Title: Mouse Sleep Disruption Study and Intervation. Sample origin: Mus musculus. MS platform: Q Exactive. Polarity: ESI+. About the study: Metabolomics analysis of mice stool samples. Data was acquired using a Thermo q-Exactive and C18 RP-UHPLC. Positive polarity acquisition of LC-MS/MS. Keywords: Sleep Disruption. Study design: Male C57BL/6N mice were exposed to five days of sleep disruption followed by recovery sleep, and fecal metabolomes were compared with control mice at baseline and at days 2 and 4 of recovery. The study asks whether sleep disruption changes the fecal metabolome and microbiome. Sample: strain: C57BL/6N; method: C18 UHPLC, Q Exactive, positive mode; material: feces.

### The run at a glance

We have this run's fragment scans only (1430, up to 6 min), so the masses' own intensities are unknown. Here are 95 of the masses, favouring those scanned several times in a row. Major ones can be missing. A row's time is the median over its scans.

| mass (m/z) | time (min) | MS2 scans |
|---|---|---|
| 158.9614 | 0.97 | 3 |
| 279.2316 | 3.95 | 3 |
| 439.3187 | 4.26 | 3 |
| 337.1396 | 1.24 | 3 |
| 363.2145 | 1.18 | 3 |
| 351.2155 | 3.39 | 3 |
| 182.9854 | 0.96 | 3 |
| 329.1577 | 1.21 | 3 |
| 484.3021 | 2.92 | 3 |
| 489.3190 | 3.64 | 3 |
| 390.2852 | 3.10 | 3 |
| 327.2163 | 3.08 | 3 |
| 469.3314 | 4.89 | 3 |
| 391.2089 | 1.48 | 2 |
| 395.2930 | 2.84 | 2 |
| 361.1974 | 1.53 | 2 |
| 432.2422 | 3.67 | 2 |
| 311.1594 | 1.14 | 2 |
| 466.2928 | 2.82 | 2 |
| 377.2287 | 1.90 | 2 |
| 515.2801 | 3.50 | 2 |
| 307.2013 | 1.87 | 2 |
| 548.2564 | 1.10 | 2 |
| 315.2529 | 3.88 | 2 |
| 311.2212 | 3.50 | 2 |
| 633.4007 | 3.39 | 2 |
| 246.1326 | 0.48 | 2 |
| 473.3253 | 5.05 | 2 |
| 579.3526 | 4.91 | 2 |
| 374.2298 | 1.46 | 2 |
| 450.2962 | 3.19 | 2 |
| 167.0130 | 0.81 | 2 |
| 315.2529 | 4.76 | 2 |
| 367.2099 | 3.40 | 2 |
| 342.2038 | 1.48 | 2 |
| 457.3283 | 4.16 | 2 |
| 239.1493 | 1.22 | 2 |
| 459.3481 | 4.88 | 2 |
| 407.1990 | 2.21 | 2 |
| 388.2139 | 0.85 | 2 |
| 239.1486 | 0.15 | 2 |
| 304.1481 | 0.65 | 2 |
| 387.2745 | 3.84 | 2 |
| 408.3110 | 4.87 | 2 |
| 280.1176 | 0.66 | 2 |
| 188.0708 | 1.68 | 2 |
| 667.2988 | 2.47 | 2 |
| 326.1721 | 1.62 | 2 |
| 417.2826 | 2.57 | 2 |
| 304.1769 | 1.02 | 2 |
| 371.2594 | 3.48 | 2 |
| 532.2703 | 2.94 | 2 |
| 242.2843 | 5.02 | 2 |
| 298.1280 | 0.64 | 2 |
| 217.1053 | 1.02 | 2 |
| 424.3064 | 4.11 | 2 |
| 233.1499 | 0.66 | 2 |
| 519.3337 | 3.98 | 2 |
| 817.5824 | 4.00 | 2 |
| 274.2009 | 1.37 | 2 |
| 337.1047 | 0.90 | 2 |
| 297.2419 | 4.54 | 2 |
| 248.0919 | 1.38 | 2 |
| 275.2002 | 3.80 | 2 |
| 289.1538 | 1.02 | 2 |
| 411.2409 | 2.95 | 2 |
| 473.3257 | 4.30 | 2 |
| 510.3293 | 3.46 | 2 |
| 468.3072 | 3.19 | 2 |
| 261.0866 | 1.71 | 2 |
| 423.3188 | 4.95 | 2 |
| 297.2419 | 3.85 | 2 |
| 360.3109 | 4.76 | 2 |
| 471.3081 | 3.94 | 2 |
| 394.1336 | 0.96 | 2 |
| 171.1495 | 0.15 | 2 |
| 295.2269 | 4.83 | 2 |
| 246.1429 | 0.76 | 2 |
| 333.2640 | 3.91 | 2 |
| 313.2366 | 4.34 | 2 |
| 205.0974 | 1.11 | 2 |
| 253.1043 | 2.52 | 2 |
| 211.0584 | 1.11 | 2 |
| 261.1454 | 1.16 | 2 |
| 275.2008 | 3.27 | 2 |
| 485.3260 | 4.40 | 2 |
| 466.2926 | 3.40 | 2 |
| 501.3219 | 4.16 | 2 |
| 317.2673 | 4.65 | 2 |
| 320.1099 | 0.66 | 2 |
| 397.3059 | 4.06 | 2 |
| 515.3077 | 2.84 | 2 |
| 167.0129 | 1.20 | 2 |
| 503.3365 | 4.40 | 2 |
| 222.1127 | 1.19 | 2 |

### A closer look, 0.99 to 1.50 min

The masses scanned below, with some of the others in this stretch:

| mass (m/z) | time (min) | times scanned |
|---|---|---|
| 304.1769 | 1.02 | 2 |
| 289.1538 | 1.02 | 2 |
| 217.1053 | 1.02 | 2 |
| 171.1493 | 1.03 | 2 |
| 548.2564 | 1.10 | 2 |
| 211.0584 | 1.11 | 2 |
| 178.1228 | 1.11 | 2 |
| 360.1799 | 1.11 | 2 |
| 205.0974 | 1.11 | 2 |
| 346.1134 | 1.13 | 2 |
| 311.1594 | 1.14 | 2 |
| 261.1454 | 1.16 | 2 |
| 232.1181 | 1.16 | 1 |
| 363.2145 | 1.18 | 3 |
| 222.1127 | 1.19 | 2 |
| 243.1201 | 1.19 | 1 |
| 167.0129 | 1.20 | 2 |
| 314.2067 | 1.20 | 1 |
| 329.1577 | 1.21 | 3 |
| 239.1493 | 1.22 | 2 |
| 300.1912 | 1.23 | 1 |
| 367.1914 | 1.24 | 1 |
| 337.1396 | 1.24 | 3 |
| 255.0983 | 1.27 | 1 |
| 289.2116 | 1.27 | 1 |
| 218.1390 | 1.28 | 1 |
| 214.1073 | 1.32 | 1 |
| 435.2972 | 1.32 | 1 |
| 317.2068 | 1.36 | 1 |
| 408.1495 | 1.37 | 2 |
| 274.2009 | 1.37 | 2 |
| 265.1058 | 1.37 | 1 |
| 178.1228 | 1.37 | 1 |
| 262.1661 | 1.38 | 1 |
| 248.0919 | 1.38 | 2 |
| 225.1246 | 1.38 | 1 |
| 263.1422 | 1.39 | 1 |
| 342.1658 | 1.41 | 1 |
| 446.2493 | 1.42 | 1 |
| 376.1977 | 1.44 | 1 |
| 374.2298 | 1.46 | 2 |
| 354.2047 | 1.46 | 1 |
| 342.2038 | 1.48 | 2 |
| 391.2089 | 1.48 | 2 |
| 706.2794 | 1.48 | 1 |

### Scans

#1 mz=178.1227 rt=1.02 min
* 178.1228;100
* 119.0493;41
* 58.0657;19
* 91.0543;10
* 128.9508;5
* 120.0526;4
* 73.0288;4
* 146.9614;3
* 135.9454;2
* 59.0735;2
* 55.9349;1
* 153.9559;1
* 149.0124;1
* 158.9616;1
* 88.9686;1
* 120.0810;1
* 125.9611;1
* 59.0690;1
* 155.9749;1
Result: Likely trimethyl(phenacyl)azanium, C[N+](C)(C)CC(=O)c1ccccc1 (C11H16NO, [M]+). (p = 0.76).
Structure candidates for C11H16NO [M]+, most likely first:
trimethyl(phenacyl)azanium, C[N+](C)(C)CC(=O)c1ccccc1 0.76
not listed 0.24
Peak assignments:
58.0657 = C3H8N+ dimethyliminium
91.0543 = C7H7+ loss of C4H9NO
119.0493 = C8H7O+ (piece *CC(=O)c1ccccc1)
178.1228 = C11H16NO+ precursor

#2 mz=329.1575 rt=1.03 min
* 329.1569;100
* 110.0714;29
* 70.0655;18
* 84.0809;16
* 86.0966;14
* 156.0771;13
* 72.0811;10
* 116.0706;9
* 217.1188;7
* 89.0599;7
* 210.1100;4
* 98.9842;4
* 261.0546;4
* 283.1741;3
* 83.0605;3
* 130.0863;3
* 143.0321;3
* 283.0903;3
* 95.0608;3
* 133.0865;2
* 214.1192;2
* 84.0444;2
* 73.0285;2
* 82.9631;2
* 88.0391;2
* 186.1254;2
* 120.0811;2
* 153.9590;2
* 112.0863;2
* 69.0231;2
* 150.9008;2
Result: Fragments with one fitting formula: 120.0811 C8H10N+, 116.0706 C5H10NO2+, 112.0863 C5H10N3+, 95.0608 C5H7N2+, 89.0599 C4H9O2+, 88.0391 C3H6NO2+, 86.0966 C5H12N+, 84.0809 C5H10N+, 84.0444 C4H6NO+, 83.0605 C4H7N2+, 73.0285 C3H5O2+, 72.0811 C4H10N+, 70.0655 C4H8N+.

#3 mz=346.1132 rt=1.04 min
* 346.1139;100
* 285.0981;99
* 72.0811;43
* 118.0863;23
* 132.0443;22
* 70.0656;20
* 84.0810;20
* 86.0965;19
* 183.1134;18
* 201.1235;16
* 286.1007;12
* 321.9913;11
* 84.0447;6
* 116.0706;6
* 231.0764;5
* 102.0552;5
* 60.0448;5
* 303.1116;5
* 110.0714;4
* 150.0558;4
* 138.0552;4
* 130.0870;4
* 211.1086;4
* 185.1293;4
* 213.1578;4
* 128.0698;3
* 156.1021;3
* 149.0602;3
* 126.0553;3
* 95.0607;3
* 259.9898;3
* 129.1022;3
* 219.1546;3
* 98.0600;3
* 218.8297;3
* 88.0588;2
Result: Fragments with one fitting formula: 118.0863 C5H12NO2+, 116.0706 C5H10NO2+, 86.0965 C5H12N+, 84.0810 C5H10N+, 84.0447 C4H6NO+, 72.0811 C4H10N+, 70.0656 C4H8N+.

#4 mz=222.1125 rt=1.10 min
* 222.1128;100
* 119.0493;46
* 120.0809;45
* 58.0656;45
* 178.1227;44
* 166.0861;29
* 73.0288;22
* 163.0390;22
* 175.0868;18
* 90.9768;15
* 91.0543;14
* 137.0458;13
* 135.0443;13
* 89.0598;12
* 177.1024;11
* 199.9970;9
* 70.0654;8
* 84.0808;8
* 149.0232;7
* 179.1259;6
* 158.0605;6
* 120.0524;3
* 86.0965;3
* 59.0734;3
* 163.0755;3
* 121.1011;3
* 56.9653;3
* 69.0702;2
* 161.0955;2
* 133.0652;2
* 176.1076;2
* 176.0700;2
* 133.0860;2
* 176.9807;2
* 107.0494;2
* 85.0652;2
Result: Composition C12H16NO3+; not identified further. (p = 1.00).
Peak assignments:
58.0656 = C3H8N+ loss of C9H8O3
69.0702 = C5H9+ loss of C7H7NO3
70.0654 = C4H8N+ loss of C8H8O3
73.0288 = C3H5O2+ loss of C9H11NO
84.0808 = C5H10N+ loss of C7H6O3
86.0965 = C5H12N+ loss of C7H4O3
91.0543 = C7H7+ loss of C5H9NO3
107.0494 = C7H7O+ loss of C5H9NO2
119.0493 = C8H7O+ loss of C4H9NO2
120.0809 = C8H10N+ loss of C4H6O3
133.0652 = C9H9O+ loss of C3H7NO2
135.0443 = C8H7O2+ loss of C4H9NO
149.0232 = C8H5O3+ loss of C4H11N
158.0605 = C10H8NO+
161.0955 = C11H13O+ loss of CH3NO2
163.0390 = C9H7O3+ loss of C3H9N
163.0755 = C10H11O2+ loss of C2H5NO
166.0861 = C9H12NO2+ loss of C3H4O
176.0700 = C10H10NO2+ loss of C2H6O
176.1076 = C11H14NO+ loss of CH2O2
178.1227 = C11H16NO+ loss of CO2
222.1128 = C12H16NO3+ precursor

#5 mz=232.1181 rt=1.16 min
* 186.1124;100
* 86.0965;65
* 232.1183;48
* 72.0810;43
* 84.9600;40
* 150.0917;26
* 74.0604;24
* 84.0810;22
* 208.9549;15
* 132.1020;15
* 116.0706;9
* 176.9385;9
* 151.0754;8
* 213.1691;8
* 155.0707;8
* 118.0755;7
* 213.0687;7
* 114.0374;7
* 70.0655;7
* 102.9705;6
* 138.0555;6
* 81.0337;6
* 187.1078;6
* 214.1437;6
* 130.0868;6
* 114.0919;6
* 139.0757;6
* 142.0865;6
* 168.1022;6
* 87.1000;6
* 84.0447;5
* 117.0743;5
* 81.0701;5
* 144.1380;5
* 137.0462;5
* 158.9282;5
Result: C10H18NO5+; most likely C10H17NO5 as [M+H]+. No structure assigned. (p = 0.94).
Peak assignments:
70.0655 = C4H8N+ loss of C6H10O5
72.0810 = C4H10N+ loss of C6H8O5
74.0604 = C3H8NO+ loss of C7H10O4
81.0337 = C5H5O+ loss of C5H13NO4
81.0701 = C6H9+ loss of C4H9NO5
84.0447 = C4H6NO+ loss of C6H12O4
84.0810 = C5H10N+ loss of C5H8O5
86.0965 = C5H12N+ loss of C5H6O5
114.0919 = C6H12NO+ loss of C4H6O4
116.0706 = C5H10NO2+ loss of C5H8O3
130.0868 = C6H12NO2+ loss of C4H6O3
132.1020 = C6H14NO2+ loss of C4H4O3
138.0555 = C7H8NO2+
139.0757 = C8H11O2+ loss of C2H7NO3
142.0865 = C7H12NO2+ loss of C3H6O3
144.1380 = C8H18NO+ loss of C2O4
150.0917 = C9H12NO+
151.0754 = C9H11O2+
155.0707 = C8H11O3+ loss of C2H7NO2
168.1022 = C9H14NO2+ loss of CH2O2 + H2O
186.1124 = C9H16NO3+ loss of CH2O2
232.1183 = C10H18NO5+ precursor

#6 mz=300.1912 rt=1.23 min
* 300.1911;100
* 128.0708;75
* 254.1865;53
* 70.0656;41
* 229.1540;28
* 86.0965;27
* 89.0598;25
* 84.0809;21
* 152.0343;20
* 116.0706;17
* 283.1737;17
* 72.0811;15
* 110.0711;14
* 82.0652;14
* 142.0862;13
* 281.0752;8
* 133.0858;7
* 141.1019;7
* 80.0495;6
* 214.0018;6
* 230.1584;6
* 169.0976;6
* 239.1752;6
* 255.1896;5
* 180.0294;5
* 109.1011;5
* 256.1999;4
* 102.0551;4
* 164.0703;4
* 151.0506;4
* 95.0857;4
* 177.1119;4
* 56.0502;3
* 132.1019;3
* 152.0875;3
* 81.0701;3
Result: C14H26N3O4+; most likely C14H25N3O4 as [M+H]+. No structure assigned. (p = 0.92).
Peak assignments:
56.0502 = C3H6N+
70.0656 = C4H8N+
72.0811 = C4H10N+
80.0495 = C5H6N+
81.0701 = C6H9+
82.0652 = C5H8N+
84.0809 = C5H10N+
86.0965 = C5H12N+
95.0857 = C7H11+
102.0551 = C4H8NO2+ loss of C10H18N2O2
109.1011 = C8H13+ loss of C6H13N3O4
110.0711 = C5H8N3+ loss of C9H18O4
116.0706 = C5H10NO2+ loss of C9H16N2O2
128.0708 = C6H10NO2+ loss of C8H16N2O2
132.1019 = C6H14NO2+ loss of C8H12N2O2
141.1019 = C7H13N2O+ loss of C7H13NO3
142.0862 = C7H12NO2+ loss of C7H14N2O2
151.0506 = C7H7N2O2+
152.0343 = C7H6NO3+
164.0703 = C9H10NO2+
169.0976 = C8H13N2O2+ loss of C6H13NO2
229.1540 = C11H21N2O3+ loss of C3H5NO
239.1752 = C13H23N2O2+ loss of CH3NO2
254.1865 = C13H24N3O2+ loss of CH2O2
300.1911 = C14H26N3O4+ precursor

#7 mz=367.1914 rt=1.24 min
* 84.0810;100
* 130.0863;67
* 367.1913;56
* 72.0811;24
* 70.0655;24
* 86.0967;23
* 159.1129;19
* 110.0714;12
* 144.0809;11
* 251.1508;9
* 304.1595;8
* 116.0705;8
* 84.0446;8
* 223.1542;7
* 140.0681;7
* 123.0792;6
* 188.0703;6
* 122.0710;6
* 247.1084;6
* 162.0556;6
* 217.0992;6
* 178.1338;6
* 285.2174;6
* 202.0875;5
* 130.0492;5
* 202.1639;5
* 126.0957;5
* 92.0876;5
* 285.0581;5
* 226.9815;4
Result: Fragments with one fitting formula: 144.0809 C10H10N+, 130.0492 C5H8NO3+, 122.0710 C6H8N3+, 116.0705 C5H10NO2+, 86.0967 C5H12N+, 84.0810 C5H10N+, 84.0446 C4H6NO+, 72.0811 C4H10N+, 70.0655 C4H8N+.

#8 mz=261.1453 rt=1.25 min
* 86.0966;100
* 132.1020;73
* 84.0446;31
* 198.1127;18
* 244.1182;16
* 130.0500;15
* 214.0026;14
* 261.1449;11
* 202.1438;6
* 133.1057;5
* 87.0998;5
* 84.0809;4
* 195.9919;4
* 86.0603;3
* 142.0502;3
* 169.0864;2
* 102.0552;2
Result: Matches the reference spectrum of gamma-Glutamylleucine. Formula C11H20N2O5, ion [M+H]+, structure CC(C)CC(NC(=O)CCC(N)C(=O)O)C(=O)O. No standard was run, so an isomer is possible. (Carboxylic acids and derivatives).
Peak assignments:
84.0446 = C4H6NO+ loss of C7H15NO4
86.0603 = C4H8NO+ loss of C7H13NO4
86.0966 = C5H12N+ loss of C6H9NO5
102.0552 = C4H8NO2+ loss of C7H13NO3
130.0500 = C5H8NO3+ loss of C6H13NO2
132.1020 = C6H14NO2+ loss of C5H7NO3
142.0502 = C6H8NO3+ loss of C5H13NO2
169.0864 = C9H13O3+ loss of C2H8N2O2
198.1127 = C10H16NO3+ loss of CH5NO2
244.1182 = C11H18NO5+ loss of NH3
261.1449 = C11H21N2O5+ precursor

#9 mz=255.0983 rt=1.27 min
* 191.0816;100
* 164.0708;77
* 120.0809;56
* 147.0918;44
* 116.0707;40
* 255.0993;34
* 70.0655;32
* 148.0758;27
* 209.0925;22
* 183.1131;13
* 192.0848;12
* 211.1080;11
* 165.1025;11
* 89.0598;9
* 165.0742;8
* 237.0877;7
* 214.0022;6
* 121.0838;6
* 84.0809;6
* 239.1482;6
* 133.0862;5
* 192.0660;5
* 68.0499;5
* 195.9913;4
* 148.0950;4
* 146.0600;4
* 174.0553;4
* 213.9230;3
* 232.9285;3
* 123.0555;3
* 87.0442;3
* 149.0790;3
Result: Composition C11H15N2O5+; not identified further. (p = 0.99). Likely class: Carboxylic acids and derivatives.
Peak assignments:
68.0499 = C4H6N+ loss of C7H9NO5
70.0655 = C4H8N+ loss of C7H7NO5
84.0809 = C5H10N+ loss of C6H5NO5
89.0598 = C4H9O2+ loss of C7H6N2O3
116.0707 = C5H10NO2+ loss of C6H5NO3
120.0809 = C8H10N+ loss of C3H5NO5
147.0918 = C9H11N2+ loss of C2H4O5
148.0758 = C9H10NO+ loss of C2H5NO4
164.0708 = C9H10NO2+ loss of C2H5NO3
165.1025 = C9H13N2O+ loss of C2H2O4
183.1131 = C9H15N2O2+ loss of C2O3
191.0816 = C10H11N2O2+ loss of CH2O2 + H2O
192.0660 = C10H10NO3+ loss of CH5NO2
209.0925 = C10H13N2O3+ loss of CH2O2
211.1080 = C10H15N2O3+ loss of CO2
237.0877 = C11H13N2O4+ loss of H2O
255.0993 = C11H15N2O5+ precursor

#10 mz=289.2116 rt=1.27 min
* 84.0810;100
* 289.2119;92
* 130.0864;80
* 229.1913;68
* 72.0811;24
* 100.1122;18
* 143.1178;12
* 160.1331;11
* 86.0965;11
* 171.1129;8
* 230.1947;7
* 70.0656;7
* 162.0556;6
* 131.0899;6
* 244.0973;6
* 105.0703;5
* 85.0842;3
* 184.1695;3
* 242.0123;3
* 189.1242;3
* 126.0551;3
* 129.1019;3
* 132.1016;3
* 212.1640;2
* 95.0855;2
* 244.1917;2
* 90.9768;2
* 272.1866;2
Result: C14H29N2O4+; most likely C14H28N2O4 as [M+H]+. No structure assigned. (p = 0.92). Likely class: Carboxylic acids and derivatives.
Peak assignments:
70.0656 = C4H8N+
72.0811 = C4H10N+
84.0810 = C5H10N+
86.0965 = C5H12N+
100.1122 = C6H14N+ loss of C8H15NO4
105.0703 = C8H9+
130.0864 = C6H12NO2+ loss of C8H17NO2
143.1178 = C7H15N2O+ loss of C7H14O3
160.1331 = C8H18NO2+ loss of C6H11NO2
171.1129 = C8H15N2O2+ loss of C6H14O2
229.1913 = C12H25N2O2+ loss of C2H4O2
289.2119 = C14H29N2O4+ precursor

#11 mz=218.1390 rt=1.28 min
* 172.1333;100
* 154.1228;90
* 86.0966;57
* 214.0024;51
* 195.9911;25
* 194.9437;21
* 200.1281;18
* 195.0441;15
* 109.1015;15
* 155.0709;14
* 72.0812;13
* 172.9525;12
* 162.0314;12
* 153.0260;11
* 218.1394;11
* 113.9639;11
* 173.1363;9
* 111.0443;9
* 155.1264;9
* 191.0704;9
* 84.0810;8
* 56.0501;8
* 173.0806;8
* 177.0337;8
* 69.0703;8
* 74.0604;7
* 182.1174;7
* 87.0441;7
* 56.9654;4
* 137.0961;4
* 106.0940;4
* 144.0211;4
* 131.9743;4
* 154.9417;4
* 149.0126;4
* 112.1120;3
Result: Composition C10H20NO4+; not identified further. (p = 1.00). Likely class: Carboxylic acids and derivatives.
Peak assignments:
56.0501 = C3H6N+ loss of C7H14O4
69.0703 = C5H9+ loss of C5H11NO4
72.0812 = C4H10N+ loss of C6H10O4
74.0604 = C3H8NO+ loss of C7H12O3
84.0810 = C5H10N+ loss of C5H10O4
86.0966 = C5H12N+ loss of C5H8O4
87.0441 = C4H7O2+ loss of C6H13NO2
109.1015 = C8H13+ loss of C2H7NO4
111.0443 = C6H7O2+
137.0961 = C9H13O+
154.1228 = C9H16NO+ loss of CH2O2 + H2O
155.0709 = C8H11O3+
172.1333 = C9H18NO2+ loss of CH2O2
173.0806 = C8H13O4+ loss of C2H7N
182.1174 = C10H16NO2+ loss of 2 H2O
200.1281 = C10H18NO3+ loss of H2O
218.1394 = C10H20NO4+ precursor

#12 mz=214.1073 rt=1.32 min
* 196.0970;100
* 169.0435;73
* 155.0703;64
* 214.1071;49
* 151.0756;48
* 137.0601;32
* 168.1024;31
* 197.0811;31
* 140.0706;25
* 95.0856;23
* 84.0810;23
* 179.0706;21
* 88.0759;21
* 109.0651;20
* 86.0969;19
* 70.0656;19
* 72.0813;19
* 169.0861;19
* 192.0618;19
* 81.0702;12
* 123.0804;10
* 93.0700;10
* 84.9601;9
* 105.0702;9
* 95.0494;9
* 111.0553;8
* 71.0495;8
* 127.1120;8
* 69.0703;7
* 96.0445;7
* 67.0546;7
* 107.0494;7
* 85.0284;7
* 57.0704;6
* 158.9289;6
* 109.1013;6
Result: Composition C10H16NO4+; not identified further. (p = 1.00).
Structure candidates for C10H12O4 [M+NH4]+, most likely first:
Cantharidin, CC12C(=O)OC(=O)C1(C)C1CCC2O1 0.11
not listed 0.89
Peak assignments:
57.0704 = C4H9+ loss of C6H7NO4
67.0546 = C5H7+ loss of C5H9NO4
69.0703 = C5H9+ loss of C5H7NO4
70.0656 = C4H8N+ loss of C6H8O4
71.0495 = C4H7O+ loss of C6H9NO3
72.0813 = C4H10N+ loss of C6H6O4
81.0702 = C6H9+ loss of C4H7NO4
84.0810 = C5H10N+ loss of C5H6O4
85.0284 = C4H5O2+ loss of C6H11NO2
86.0969 = C5H12N+ loss of C5H4O4
88.0759 = C4H10NO+ loss of C6H6O3
93.0700 = C7H9+ loss of C3H7NO4
95.0494 = C6H7O+ loss of C4H9NO3
95.0856 = C7H11+ loss of C3H5NO4
96.0445 = C5H6NO+ loss of C5H10O3
105.0702 = C8H9+ loss of C2H7NO4
107.0494 = C7H7O+ loss of C3H9NO3
109.0651 = C7H9O+ loss of C3H7NO3
109.1013 = C8H13+ loss of C2H3NO4
123.0804 = C8H11O+ loss of C2H5NO3
127.1120 = C8H15O+ loss of C2HNO3
137.0601 = C8H9O2+ loss of C2H7NO2
140.0706 = C7H10NO2+ loss of C3H6O2
151.0756 = C9H11O2+ loss of CH5NO2
155.0703 = C8H11O3+ loss of C2H5NO
168.1024 = C9H14NO2+ loss of CH2O2
169.0861 = C9H13O3+ loss of CH3NO
179.0706 = C10H11O3+ loss of H2O + NH3
196.0970 = C10H14NO3+ loss of H2O
197.0811 = C10H13O4+ loss of NH3
214.1071 = C10H16NO4+ precursor

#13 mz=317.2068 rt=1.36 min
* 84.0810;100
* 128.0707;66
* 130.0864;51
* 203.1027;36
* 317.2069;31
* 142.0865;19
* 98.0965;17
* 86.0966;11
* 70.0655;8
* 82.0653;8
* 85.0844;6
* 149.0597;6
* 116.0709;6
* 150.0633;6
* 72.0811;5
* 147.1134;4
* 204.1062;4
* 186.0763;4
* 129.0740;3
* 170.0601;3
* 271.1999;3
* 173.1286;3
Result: C15H29N2O5+; most likely C15H28N2O5 as [M+H]+. No structure assigned. (p = 0.87). Likely class: Carboxylic acids and derivatives.
Peak assignments:
70.0655 = C4H8N+
72.0811 = C4H10N+
82.0653 = C5H8N+
84.0810 = C5H10N+
86.0966 = C5H12N+
98.0965 = C6H12N+
116.0709 = C5H10NO2+
128.0707 = C6H10NO2+ loss of C9H19NO3
130.0864 = C6H12NO2+ loss of C9H17NO3
142.0865 = C7H12NO2+ loss of C8H17NO3
147.1134 = C6H15N2O2+ loss of C9H14O3
149.0597 = C9H9O2+
203.1027 = C8H15N2O4+ loss of C7H14O
317.2069 = C15H29N2O5+ precursor

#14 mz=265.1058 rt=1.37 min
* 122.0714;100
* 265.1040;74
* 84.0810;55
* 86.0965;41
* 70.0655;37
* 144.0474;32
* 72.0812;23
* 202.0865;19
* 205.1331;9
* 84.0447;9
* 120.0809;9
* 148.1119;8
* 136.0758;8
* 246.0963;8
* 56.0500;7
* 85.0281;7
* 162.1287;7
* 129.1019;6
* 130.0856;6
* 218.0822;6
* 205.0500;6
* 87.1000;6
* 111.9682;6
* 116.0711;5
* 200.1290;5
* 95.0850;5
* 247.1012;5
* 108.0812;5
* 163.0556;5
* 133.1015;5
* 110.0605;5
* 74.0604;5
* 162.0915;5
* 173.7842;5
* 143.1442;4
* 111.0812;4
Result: Fragments with one fitting formula: 120.0809 C8H10N+, 116.0711 C5H10NO2+, 95.0850 C7H11+, 86.0965 C5H12N+, 85.0281 C4H5O2+, 84.0810 C5H10N+, 84.0447 C4H6NO+, 72.0812 C4H10N+, 70.0655 C4H8N+, 56.0500 C3H6N+.

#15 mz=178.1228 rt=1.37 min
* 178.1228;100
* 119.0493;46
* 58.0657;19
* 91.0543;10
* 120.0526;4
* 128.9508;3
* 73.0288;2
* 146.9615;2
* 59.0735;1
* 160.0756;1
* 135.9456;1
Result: Composition C11H16NO+; not identified further. (p = 1.00). Likely class: Benzene and substituted derivatives.
Structure candidates for C11H16NO [M]+, most likely first:
(3-formylphenyl)methyl-trimethylazanium, C[N+](C)(C)Cc1cccc(C=O)c1 0.34
(2-formylphenyl)methyl-trimethylazanium, C[N+](C)(C)Cc1ccccc1C=O 0.27
trimethyl(phenacyl)azanium, C[N+](C)(C)CC(=O)c1ccccc1 0.16
(4-formylphenyl)methyl-trimethylazanium, C[N+](C)(C)Cc1ccc(C=O)cc1 0.04
not listed 0.19
Peak assignments:
58.0657 = C3H8N+ loss of C8H8O
91.0543 = C7H7+ loss of C4H9NO
119.0493 = C8H7O+ loss of C3H9N
178.1228 = C11H16NO+ precursor

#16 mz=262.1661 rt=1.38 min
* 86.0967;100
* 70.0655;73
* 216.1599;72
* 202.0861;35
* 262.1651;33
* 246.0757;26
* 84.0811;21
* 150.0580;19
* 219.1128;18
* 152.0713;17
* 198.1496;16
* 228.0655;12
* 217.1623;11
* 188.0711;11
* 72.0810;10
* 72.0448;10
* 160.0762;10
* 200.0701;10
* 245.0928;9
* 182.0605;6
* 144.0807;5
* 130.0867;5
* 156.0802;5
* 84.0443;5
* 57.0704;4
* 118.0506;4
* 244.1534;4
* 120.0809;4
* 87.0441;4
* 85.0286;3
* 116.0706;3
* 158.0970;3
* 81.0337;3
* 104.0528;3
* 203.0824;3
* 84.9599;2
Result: Best ion formula, uncertain: C12H24NO5+. (p = 0.63). Likely class: Carboxylic acids and derivatives.
Peak assignments:
57.0704 = C4H9+
70.0655 = C4H8N+ loss of C8H16O5
72.0448 = C3H6NO+ loss of C9H18O4
72.0810 = C4H10N+ loss of C8H14O5
84.0443 = C4H6NO+ loss of C8H18O4
84.0811 = C5H10N+ loss of C7H14O5
86.0967 = C5H12N+ loss of C7H12O5
118.0506 = C4H8NO3+ loss of C8H16O2
130.0867 = C6H12NO2+ loss of C6H12O3
144.0807 = C10H10N+
160.0762 = C10H10NO+
198.1496 = C11H20NO2+ loss of CH2O2 + H2O
216.1599 = C11H22NO3+ loss of CH2O2
262.1651 = C12H24NO5+ precursor

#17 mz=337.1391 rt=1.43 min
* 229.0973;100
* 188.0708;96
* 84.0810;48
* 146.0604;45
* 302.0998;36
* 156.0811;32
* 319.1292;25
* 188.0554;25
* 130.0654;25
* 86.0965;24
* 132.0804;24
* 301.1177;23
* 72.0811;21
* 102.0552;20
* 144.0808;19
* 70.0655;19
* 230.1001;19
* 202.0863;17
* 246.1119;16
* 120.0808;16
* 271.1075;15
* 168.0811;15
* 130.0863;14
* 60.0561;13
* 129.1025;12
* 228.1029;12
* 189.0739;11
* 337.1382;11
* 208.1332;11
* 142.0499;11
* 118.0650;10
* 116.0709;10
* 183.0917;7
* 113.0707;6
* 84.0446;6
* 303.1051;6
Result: C16H21N2O6+; most likely C16H20N2O6 as [M+H]+. No structure assigned. (p = 0.92).
Peak assignments:
70.0655 = C4H8N+
72.0811 = C4H10N+
84.0446 = C4H6NO+
84.0810 = C5H10N+
86.0965 = C5H12N+
102.0552 = C4H8NO2+
113.0707 = C5H9N2O+
116.0709 = C5H10NO2+
118.0650 = C8H8N+
120.0808 = C8H10N+
129.1025 = C6H13N2O+
130.0654 = C9H8N+
130.0863 = C6H12NO2+
132.0804 = C9H10N+
142.0499 = C6H8NO3+ loss of C10H13NO3
144.0808 = C10H10N+ loss of C6H11NO6
146.0604 = C9H8NO+ loss of C7H13NO5
156.0811 = C11H10N+ loss of C5H11NO6
168.0811 = C12H10N+ loss of C4H11NO6
183.0917 = C12H11N2+ loss of C4H10O6
188.0554 = C7H10NO5+ loss of C9H11NO
188.0708 = C11H10NO2+ loss of C5H11NO4
202.0863 = C12H12NO2+ loss of C4H9NO4
208.1332 = C12H18NO2+ loss of C4H3NO4
228.1029 = C14H14NO2+ loss of C2H7NO4
229.0973 = C13H13N2O2+ loss of C3H8O4
246.1119 = C14H16NO3+ loss of C2H5NO3
271.1075 = C15H15N2O3+
301.1177 = C16H17N2O4+ loss of 2 H2O
319.1292 = C16H19N2O5+ loss of H2O
337.1382 = C16H21N2O6+ precursor

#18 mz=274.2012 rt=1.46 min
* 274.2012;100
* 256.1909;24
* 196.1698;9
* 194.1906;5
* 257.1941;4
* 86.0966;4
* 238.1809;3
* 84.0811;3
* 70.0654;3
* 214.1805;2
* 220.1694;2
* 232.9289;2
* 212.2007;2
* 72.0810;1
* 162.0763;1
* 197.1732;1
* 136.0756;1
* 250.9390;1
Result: C14H28NO4+; most likely C14H27NO4 as [M+H]+. No structure assigned. (p = 0.96).
Structure candidates for C14H27NO4 [M+H]+, most likely first:
CC1NC(CCCCCC(O)CC(=O)O)CCC1O (in silico) 0.15
CCCC(O)CC1CCCC(CC(O)CC(=O)O)N1 (in silico) 0.04
not listed 0.81
Peak assignments:
70.0654 = C4H8N+
72.0810 = C4H10N+
84.0811 = C5H10N+ loss of C9H18O4
86.0966 = C5H12N+ loss of C9H16O4
136.0756 = C8H10NO+
162.0763 = C6H12NO4+ loss of C8H16
194.1906 = C13H24N+ loss of CH4O4
196.1698 = C12H22NO+ loss of C2H6O3
212.2007 = C13H26NO+ loss of CH2O3
214.1805 = C12H24NO2+ loss of C2H4O2
220.1694 = C14H22NO+ loss of 3 H2O
238.1809 = C14H24NO2+ loss of 2 H2O
256.1909 = C14H26NO3+ loss of H2O
274.2012 = C14H28NO4+ precursor

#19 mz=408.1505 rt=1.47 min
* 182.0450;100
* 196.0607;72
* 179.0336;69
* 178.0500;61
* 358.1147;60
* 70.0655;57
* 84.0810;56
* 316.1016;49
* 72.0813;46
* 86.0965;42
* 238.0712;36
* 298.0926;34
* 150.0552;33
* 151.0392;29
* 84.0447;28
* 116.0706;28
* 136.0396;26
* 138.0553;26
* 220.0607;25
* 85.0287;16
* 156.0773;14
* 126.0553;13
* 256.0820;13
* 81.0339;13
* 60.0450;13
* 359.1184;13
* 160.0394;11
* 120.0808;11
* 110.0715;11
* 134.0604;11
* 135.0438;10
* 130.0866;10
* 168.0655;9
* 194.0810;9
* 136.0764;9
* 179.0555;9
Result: Best ion formula, uncertain: C16H26NO11+. This scan alone may not settle the call. (p = 0.67).
Peak assignments:
60.0450 = C2H6NO+
70.0655 = C4H8N+
72.0813 = C4H10N+
81.0339 = C5H5O+
84.0447 = C4H6NO+
84.0810 = C5H10N+
85.0287 = C4H5O2+
86.0965 = C5H12N+
116.0706 = C5H10NO2+
120.0808 = C8H10N+
126.0553 = C6H8NO2+
130.0866 = C6H12NO2+
134.0604 = C8H8NO+
135.0438 = C8H7O2+
136.0396 = C7H6NO2+
136.0764 = C8H10NO+
138.0553 = C7H8NO2+
150.0552 = C8H8NO2+
151.0392 = C8H7O3+
160.0394 = C9H6NO2+
168.0655 = C8H10NO3+
178.0500 = C9H8NO3+
179.0336 = C9H7O4+
182.0450 = C8H8NO4+
194.0810 = C10H12NO3+
196.0607 = C9H10NO4+
220.0607 = C11H10NO4+
256.0820 = C11H14NO6+ loss of C5H12O5
298.0926 = C13H16NO7+
316.1016 = C13H18NO8+ loss of C3H8O3
358.1147 = C15H20NO9+

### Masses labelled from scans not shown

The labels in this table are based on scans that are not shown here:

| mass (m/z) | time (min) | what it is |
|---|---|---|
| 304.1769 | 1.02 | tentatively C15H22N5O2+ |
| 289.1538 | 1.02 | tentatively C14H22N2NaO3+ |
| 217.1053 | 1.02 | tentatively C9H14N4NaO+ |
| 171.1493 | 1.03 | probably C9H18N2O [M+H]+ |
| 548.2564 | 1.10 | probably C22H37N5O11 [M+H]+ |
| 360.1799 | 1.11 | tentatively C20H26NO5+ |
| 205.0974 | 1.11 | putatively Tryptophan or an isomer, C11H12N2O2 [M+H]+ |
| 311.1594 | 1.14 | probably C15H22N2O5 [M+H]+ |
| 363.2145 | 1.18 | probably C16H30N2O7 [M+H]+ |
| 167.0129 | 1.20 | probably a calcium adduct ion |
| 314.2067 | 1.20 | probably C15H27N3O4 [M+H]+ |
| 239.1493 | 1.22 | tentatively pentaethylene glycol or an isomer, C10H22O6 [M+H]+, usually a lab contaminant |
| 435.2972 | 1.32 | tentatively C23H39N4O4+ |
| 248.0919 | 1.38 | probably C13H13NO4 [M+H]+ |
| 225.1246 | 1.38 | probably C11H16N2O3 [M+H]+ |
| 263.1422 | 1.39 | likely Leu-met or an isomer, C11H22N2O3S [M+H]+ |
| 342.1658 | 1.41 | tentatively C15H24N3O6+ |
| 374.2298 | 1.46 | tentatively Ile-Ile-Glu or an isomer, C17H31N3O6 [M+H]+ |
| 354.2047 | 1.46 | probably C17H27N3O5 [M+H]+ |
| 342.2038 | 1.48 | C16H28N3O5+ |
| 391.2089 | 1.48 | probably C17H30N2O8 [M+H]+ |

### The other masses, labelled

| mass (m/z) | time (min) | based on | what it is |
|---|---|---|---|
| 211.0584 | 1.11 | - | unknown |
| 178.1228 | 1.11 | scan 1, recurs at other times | likely trimethyl(phenacyl)azanium, C11H16NO [M]+ (perhaps background, or a peak's tail) |
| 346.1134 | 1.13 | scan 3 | unknown |
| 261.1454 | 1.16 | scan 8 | putatively gamma-Glutamylleucine or an isomer, C11H20N2O5 [M+H]+ |
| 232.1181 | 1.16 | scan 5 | probably C10H17NO5 [M+H]+ |
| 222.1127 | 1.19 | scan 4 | C12H16NO3+ |
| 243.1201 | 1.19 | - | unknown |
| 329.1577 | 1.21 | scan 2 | unknown |
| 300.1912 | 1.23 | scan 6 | probably C14H25N3O4 [M+H]+ |
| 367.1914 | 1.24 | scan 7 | unknown |
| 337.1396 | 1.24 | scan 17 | probably C16H20N2O6 [M+H]+ |
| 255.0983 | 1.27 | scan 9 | C11H15N2O5+ |
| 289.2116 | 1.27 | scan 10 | probably C14H28N2O4 [M+H]+ |
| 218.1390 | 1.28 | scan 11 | C10H20NO4+ |
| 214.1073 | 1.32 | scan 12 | C10H16NO4+ |
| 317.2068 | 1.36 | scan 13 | probably C15H28N2O5 [M+H]+ |
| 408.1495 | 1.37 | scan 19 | tentatively C16H26NO11+ |
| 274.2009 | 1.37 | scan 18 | probably C14H27NO4 [M+H]+ |
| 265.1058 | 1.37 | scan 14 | unknown |
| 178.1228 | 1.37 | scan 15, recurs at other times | C11H16NO+ (perhaps background, or a peak's tail) |
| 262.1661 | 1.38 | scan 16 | tentatively C12H24NO5+ |
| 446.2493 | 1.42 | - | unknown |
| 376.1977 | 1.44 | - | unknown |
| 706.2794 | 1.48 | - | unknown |